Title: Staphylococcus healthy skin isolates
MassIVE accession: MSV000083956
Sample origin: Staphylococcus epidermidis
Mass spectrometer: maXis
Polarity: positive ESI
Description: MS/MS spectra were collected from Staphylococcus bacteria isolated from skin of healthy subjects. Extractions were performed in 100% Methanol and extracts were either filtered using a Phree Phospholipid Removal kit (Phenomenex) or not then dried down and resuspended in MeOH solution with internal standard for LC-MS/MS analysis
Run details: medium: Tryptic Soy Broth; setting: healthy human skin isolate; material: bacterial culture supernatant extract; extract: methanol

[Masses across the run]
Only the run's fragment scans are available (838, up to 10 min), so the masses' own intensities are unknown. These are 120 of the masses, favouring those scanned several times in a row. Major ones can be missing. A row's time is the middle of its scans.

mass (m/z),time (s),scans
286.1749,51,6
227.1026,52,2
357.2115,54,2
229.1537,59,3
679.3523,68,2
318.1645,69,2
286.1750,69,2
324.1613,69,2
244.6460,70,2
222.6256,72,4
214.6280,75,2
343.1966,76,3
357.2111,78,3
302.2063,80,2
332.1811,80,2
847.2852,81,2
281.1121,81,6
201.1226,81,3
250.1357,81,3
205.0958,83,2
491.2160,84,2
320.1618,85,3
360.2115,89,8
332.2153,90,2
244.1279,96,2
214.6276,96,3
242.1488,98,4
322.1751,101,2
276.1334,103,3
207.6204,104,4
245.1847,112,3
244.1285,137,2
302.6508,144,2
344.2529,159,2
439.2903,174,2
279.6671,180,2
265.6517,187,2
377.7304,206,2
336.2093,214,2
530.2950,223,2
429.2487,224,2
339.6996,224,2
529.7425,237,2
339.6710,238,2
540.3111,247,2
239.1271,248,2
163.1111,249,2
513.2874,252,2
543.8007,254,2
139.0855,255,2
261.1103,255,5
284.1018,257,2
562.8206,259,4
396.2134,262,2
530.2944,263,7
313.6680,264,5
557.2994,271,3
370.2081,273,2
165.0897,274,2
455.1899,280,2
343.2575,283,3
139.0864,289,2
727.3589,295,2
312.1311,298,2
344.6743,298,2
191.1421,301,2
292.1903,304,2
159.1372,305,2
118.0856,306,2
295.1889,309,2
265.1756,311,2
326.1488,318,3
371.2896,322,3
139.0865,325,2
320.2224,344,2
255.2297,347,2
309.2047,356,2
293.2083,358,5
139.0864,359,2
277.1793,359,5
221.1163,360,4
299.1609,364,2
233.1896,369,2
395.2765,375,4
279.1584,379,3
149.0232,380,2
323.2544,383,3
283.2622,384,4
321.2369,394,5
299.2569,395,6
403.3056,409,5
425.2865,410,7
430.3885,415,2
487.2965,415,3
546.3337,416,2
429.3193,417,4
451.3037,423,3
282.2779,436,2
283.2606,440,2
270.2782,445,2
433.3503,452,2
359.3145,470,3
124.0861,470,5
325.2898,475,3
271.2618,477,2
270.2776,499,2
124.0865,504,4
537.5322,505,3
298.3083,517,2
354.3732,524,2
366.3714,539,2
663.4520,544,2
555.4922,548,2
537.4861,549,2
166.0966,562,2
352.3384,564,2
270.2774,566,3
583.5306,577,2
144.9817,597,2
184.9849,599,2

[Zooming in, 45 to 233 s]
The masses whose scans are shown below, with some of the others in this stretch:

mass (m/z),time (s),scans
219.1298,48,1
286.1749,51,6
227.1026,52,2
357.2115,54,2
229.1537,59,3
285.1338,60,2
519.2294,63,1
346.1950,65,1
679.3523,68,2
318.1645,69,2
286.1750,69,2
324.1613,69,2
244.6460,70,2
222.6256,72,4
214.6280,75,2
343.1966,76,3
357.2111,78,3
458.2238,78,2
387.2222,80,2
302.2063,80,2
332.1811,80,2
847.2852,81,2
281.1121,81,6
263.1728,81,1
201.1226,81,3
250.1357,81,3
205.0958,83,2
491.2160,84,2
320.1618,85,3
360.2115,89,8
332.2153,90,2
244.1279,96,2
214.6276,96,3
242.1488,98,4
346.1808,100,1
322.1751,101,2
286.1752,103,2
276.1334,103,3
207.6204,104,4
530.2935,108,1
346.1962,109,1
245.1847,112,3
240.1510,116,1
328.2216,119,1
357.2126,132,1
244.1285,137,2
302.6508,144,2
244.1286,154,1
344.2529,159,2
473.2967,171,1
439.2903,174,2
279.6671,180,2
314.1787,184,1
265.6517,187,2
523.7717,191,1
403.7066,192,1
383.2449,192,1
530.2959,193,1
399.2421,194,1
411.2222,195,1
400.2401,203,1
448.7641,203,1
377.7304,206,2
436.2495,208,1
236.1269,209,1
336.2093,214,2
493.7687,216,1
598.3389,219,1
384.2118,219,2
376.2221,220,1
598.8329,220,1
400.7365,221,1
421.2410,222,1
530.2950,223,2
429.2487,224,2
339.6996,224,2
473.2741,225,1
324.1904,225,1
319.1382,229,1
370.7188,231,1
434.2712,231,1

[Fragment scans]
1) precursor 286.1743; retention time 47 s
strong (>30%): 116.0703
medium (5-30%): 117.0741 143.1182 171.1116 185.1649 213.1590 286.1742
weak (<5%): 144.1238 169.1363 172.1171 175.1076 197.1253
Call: C13H24N3O4+; most likely C13H23N3O4 as [M+H]+. No structure assigned.
Chance of each structure for C13H23N3O4 [M+H]+:
- Ala-Val-Pro, CC(N)C(=O)NC(C(=O)N1CCCC1C(=O)O)C(C)C (5%)
- CC(C)CC(N)C(=O)NCC(=O)N1CCCC1C(=O)O (5%)
- Gly-Leu-Pro, CC(C)CC(NC(=O)CN)C(=O)N1CCCC1C(=O)O (4%)
- other (86%)

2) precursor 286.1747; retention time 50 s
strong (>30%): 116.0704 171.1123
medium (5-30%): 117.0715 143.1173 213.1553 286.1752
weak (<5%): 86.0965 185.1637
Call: C13H24N3O4+; most likely C13H23N3O4 as [M+H]+. No structure assigned. Likely class: Carboxylic acids and derivatives.
Chance of each structure for C13H23N3O4 [M+H]+:
- Gly-Leu-Pro, CC(C)CC(NC(=O)CN)C(=O)N1CCCC1C(=O)O (14%)
- Ala-Val-Pro, CC(N)C(=O)NC(C(=O)N1CCCC1C(=O)O)C(C)C (9%)
- Gly-Ile-Pro, CCC(C)C(NC(=O)CN)C(=O)N1CCCC1C(=O)O (6%)
- CC(C)CC(N)C(=O)NCC(=O)N1CCCC1C(=O)O (6%)
- Val-Ala-Pro, CC(NC(=O)C(N)C(C)C)C(=O)N1CCCC1C(=O)O (3%)
- other (62%)

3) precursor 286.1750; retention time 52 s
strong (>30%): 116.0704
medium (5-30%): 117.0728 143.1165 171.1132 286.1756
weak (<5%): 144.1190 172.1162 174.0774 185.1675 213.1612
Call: C13H24N3O4+; most likely C13H23N3O4 as [M+H]+. No structure assigned. Likely class: Carboxylic acids and derivatives.
Chance of each structure for C13H23N3O4 [M+H]+:
- Gly-Leu-Pro, CC(C)CC(NC(=O)CN)C(=O)N1CCCC1C(=O)O (14%)
- Ala-Val-Pro, CC(N)C(=O)NC(C(=O)N1CCCC1C(=O)O)C(C)C (9%)
- Gly-Ile-Pro, CCC(C)C(NC(=O)CN)C(=O)N1CCCC1C(=O)O (6%)
- CC(C)CC(N)C(=O)NCC(=O)N1CCCC1C(=O)O (6%)
- Val-Ala-Pro, CC(NC(=O)C(N)C(C)C)C(=O)N1CCCC1C(=O)O (3%)
- other (62%)

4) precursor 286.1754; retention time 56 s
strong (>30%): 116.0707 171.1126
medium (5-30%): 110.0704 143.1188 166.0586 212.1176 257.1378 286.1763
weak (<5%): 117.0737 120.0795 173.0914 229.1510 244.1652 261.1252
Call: C13H24N3O4+; most likely C13H23N3O4 as [M+H]+. No structure assigned. Likely class: Carboxylic acids and derivatives.
Chance of each structure for C13H23N3O4 [M+H]+:
- Gly-Leu-Pro, CC(C)CC(NC(=O)CN)C(=O)N1CCCC1C(=O)O (16%)
- Gly-Ile-Pro, CCC(C)C(NC(=O)CN)C(=O)N1CCCC1C(=O)O (7%)
- other (77%)

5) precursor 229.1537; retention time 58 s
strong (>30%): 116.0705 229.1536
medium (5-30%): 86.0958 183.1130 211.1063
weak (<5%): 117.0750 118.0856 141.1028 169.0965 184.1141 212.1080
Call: The ion is C11H21N2O3+. Likely class: Carboxylic acids and derivatives. May be an in-source fragment.

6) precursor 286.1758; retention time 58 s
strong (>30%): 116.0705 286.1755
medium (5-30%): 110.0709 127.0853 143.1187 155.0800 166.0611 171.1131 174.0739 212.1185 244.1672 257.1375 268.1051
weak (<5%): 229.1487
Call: C13H24N3O4+; most likely C13H23N3O4 as [M+H]+. No structure assigned. Likely class: Carboxylic acids and derivatives.
Chance of each structure for C13H23N3O4 [M+H]+:
- Gly-Leu-Pro, CC(C)CC(NC(=O)CN)C(=O)N1CCCC1C(=O)O (16%)
- Gly-Ile-Pro, CCC(C)C(NC(=O)CN)C(=O)N1CCCC1C(=O)O (7%)
- other (77%)

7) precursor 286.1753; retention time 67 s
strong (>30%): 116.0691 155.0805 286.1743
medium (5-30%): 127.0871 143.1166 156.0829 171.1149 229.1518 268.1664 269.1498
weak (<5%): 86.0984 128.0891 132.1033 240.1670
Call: Assigned ions: 155.0805 C7H11N2O2+, 116.0691 C5H10NO2+. C13H24N3O4+; most likely C13H23N3O4 as [M+H]+. No structure assigned.
Chance of each structure for C13H23N3O4 [M+H]+:
- Ile-Gly-Pro, CCC(C)C(N)C(=O)NCC(=O)N1CCCC1C(=O)O (13%)
- CC(C)CC(N)C(=O)NCC(=O)N1CCCC1C(=O)O (9%)
- Gly-Leu-Pro, CC(C)CC(NC(=O)CN)C(=O)N1CCCC1C(=O)O (3%)
- other (75%)

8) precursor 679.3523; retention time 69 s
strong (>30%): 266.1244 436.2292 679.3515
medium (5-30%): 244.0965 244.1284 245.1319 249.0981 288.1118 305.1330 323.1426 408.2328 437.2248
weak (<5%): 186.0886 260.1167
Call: C29H47N10O9+; most likely C29H46N10O9 as [M+H]+. No structure assigned. Likely class: Polypeptides.
Chance of each structure for C29H46N10O9 [M+H]+:
- CC(C)CC(NC(=O)CNC(=O)C(CCC(N)=O)NC(=O)C(N)Cc1cnc[nH]1)C(=O)N1CCCC1C(=O)NC(CCC(N)=O)C(=O)O (46%)
- CCC(C)C(NC(=O)CNC(=O)C(CCC(N)=O)NC(=O)C(N)Cc1cnc[nH]1)C(=O)N1CCCC1C(=O)NC(CCC(N)=O)C(=O)O (in silico) (5%)
- other (49%)

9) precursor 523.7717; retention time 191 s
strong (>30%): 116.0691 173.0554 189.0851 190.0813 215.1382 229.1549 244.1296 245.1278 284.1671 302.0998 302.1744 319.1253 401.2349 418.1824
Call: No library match. No confident formula. Small ions: 116.0691 C5H10NO2+.

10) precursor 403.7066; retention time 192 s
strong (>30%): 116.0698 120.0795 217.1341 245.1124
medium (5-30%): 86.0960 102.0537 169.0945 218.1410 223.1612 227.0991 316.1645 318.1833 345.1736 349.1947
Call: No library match. No confident formula. Small ions: 116.0698 C5H10NO2+, 102.0537 C4H8NO2+, 86.0960 C5H12N+. Often a marker: 86.0960 (leucine or isoleucine immonium); isomers are possible.

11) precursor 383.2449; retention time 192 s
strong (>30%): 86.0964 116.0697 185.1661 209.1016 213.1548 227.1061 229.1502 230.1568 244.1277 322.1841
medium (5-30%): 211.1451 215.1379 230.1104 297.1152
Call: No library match. No confident formula. Small ions: 116.0697 C5H10NO2+, 86.0964 C5H12N+. Often a marker: 86.0964 (leucine or isoleucine immonium); isomers are possible.

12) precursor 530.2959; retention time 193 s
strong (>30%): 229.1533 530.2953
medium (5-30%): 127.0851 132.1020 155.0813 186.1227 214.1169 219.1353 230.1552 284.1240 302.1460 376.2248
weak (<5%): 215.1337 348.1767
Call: Fragments: 284.1240 C12H18N3O5+, 229.1533 C11H21N2O3+, 186.1227 C8H16N3O2+, 155.0813 C7H11N2O2+, 132.1020 C6H14NO2+. [M+H]+ of C27H39N5O6; a weak lead is CCC(C)C(NC(=O)C1CCCN1C(=O)C(Cc1ccccc1)NC(=O)C1CCCN1C(=O)CN)C(=O)O or something close to it. Likely class: Polypeptides.
Chance of each structure for C27H39N5O6 [M+H]+:
- CCC(C)C(NC(=O)C1CCCN1C(=O)C(Cc1ccccc1)NC(=O)C1CCCN1C(=O)CN)C(=O)O (29%)
- CC(C)CC(NC(=O)C1CCCN1C(=O)C(Cc1ccccc1)NC(=O)C1CCCN1C(=O)CN)C(=O)O (17%)
- other (54%)

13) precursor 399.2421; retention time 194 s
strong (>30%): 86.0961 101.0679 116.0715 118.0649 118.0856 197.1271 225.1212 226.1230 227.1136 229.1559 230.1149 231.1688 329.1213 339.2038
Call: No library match. No confident formula. Small ions: 118.0856 C5H12NO2+, 116.0715 C5H10NO2+, 86.0961 C5H12N+. Often a marker: 86.0961 (leucine or isoleucine immonium); isomers are possible.

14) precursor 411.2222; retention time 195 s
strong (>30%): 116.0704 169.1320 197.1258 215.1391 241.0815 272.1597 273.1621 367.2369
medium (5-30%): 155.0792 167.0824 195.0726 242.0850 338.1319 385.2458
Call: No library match. No confident formula. Small ions: 116.0704 C5H10NO2+.

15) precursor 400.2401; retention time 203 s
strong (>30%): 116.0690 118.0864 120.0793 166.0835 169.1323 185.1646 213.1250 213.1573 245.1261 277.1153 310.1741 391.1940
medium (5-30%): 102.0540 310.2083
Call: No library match. No confident formula. Small ions: 118.0864 C5H12NO2+, 116.0690 C5H10NO2+, 102.0540 C4H8NO2+.

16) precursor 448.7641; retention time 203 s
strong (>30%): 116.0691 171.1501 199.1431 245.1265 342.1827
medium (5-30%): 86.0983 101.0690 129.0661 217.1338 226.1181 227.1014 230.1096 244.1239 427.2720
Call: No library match. No confident formula. Small ions: 116.0691 C5H10NO2+, 101.0690 C4H9N2O+.

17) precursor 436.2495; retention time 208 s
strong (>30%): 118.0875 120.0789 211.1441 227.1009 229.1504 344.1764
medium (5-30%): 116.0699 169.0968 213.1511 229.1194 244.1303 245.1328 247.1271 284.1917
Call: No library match. No confident formula. Small ions: 118.0875 C5H12NO2+, 116.0699 C5H10NO2+.

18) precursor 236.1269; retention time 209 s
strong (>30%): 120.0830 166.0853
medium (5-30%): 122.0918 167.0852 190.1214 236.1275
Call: Fragments: 190.1214 C12H16NO+, 166.0853 C9H12NO2+. Ion formula probably C13H18NO3+. Likely class: Carboxylic acids and derivatives.
Chance of each structure for C13H17NO3 [M+H]+:
- 2-(2-methylpropanoylamino)-3-phenylpropanoic acid, CC(C)C(=O)NC(Cc1ccccc1)C(=O)O (29%)
- Phe-C4:0, CCCC(=O)NC(Cc1ccccc1)C(=O)O (16%)
- other (55%)

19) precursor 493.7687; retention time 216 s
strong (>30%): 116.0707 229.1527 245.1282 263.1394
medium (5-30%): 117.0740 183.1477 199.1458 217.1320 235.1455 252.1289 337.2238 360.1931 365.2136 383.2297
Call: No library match. No confident formula. Small ions: 116.0707 C5H10NO2+.

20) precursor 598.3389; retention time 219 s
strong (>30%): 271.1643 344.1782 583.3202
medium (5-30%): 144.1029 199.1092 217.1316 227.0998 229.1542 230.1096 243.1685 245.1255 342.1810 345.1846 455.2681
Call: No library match. No confident formula.

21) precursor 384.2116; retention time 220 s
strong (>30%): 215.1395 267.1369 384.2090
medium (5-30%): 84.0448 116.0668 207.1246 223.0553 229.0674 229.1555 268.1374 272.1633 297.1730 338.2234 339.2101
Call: C18H30N3O6+; most likely C18H29N3O6 as [M+H]+. No structure assigned. This scan alone may not settle the call.

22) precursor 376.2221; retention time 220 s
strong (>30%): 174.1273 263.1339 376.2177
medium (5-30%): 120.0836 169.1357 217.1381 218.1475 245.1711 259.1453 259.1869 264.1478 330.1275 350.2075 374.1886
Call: Ion formula probably C20H30N3O4+. Likely class: Carboxylic acids and derivatives. This scan alone may not settle the call.

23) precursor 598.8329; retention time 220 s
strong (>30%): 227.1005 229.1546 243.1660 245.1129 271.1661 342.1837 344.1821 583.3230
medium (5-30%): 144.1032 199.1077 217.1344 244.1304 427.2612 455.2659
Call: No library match. No confident formula.

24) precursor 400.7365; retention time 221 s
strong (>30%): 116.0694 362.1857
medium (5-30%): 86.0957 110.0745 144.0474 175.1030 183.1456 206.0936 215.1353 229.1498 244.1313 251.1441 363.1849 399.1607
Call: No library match. No confident formula. Small ions: 116.0694 C5H10NO2+, 86.0957 C5H12N+.

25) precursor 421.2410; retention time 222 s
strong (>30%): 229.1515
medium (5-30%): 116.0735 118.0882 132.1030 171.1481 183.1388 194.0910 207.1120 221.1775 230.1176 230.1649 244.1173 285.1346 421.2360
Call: Ion formula probably C21H33N4O5+. This scan alone may not settle the call.

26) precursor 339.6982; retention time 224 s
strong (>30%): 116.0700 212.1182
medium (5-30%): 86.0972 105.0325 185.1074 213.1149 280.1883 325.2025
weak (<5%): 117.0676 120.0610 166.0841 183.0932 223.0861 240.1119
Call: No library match. No confident formula. Small ions: 116.0700 C5H10NO2+, 86.0972 C5H12N+.

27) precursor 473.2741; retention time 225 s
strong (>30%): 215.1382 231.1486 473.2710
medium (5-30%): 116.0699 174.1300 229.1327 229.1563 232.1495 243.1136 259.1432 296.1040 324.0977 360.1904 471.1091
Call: Assigned ions: 259.1432 C15H19N2O2+, 231.1486 C14H19N2O+, 215.1382 C10H19N2O3+. Ion formula probably C25H37N4O5+.

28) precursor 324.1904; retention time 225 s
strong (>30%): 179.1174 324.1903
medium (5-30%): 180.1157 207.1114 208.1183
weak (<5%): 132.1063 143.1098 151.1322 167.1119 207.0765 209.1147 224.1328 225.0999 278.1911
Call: Ion formula probably C16H26N3O4+. This scan alone may not settle the call.

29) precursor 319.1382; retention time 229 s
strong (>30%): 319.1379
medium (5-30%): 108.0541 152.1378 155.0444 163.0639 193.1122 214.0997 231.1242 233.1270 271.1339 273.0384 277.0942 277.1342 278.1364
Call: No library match. No confident formula. Losses from the precursor: C3H6 to 277.0942, CH4S to 271.1339.

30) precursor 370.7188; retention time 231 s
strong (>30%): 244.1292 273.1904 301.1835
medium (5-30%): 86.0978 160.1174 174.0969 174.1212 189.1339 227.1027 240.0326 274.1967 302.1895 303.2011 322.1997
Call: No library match. No confident formula. Small ions: 86.0978 C5H12N+.

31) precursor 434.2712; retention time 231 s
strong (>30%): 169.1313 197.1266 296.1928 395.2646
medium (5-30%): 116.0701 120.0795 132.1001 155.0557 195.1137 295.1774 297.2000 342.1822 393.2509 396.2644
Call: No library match. No confident formula. Small ions: 116.0701 C5H10NO2+.

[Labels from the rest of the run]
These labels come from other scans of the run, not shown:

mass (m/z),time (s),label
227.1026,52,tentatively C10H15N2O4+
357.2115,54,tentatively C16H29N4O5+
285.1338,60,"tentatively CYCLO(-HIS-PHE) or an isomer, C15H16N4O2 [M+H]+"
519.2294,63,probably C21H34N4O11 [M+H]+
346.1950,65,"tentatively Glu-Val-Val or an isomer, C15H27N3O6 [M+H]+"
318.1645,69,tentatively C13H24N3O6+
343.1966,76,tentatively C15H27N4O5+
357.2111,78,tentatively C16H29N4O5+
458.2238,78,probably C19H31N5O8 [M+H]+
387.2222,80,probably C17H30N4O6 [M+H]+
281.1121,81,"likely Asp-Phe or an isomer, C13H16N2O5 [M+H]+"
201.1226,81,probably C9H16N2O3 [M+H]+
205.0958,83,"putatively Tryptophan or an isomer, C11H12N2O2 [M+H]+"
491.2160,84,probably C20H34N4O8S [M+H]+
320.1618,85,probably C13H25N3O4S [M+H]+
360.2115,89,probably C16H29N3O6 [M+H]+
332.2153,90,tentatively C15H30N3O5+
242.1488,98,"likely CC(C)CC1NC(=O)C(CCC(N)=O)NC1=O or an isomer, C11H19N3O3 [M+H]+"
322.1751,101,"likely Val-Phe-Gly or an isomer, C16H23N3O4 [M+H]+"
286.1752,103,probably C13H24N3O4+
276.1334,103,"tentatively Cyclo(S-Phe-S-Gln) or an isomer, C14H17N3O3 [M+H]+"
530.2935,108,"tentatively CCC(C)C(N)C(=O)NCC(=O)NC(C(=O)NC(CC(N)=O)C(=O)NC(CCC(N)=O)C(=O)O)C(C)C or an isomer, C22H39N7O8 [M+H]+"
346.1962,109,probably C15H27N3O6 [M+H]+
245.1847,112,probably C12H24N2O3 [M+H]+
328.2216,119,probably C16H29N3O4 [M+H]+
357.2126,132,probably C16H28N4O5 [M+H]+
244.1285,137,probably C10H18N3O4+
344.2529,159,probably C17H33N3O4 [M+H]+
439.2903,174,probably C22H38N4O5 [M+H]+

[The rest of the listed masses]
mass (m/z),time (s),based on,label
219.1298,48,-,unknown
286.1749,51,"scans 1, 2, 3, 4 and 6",probably C13H23N3O4 [M+H]+
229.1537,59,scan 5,C11H21N2O3+
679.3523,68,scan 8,probably C29H46N10O9 [M+H]+
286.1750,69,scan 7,probably C13H23N3O4 [M+H]+
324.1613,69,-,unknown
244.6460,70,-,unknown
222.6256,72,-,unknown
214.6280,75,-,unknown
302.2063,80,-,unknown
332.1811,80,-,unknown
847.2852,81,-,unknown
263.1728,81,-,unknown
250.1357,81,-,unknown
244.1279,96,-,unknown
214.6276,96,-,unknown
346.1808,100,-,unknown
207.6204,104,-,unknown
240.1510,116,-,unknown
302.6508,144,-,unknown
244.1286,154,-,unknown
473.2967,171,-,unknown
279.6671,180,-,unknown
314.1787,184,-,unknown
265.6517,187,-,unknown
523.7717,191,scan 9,unknown
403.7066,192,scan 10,unknown
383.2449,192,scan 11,unknown
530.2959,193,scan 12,"tentatively CCC(C)C(NC(=O)C1CCCN1C(=O)C(Cc1ccccc1)NC(=O)C1CCCN1C(=O)CN)C(=O)O or an isomer, C27H39N5O6 [M+H]+"
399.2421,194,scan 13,unknown
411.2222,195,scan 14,unknown
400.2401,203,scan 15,unknown
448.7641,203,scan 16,unknown
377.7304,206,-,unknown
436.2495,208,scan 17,unknown
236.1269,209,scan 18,tentatively C13H18NO3+
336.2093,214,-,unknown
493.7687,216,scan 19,unknown
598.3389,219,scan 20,unknown
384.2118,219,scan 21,probably C18H29N3O6 [M+H]+
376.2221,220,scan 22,tentatively C20H30N3O4+
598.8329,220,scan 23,unknown
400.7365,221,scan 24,unknown
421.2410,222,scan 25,tentatively C21H33N4O5+
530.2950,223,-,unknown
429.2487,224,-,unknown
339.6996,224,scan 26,unknown
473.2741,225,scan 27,tentatively C25H37N4O5+
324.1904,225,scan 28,tentatively C16H26N3O4+
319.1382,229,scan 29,unknown
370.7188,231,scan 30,unknown
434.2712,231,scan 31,unknown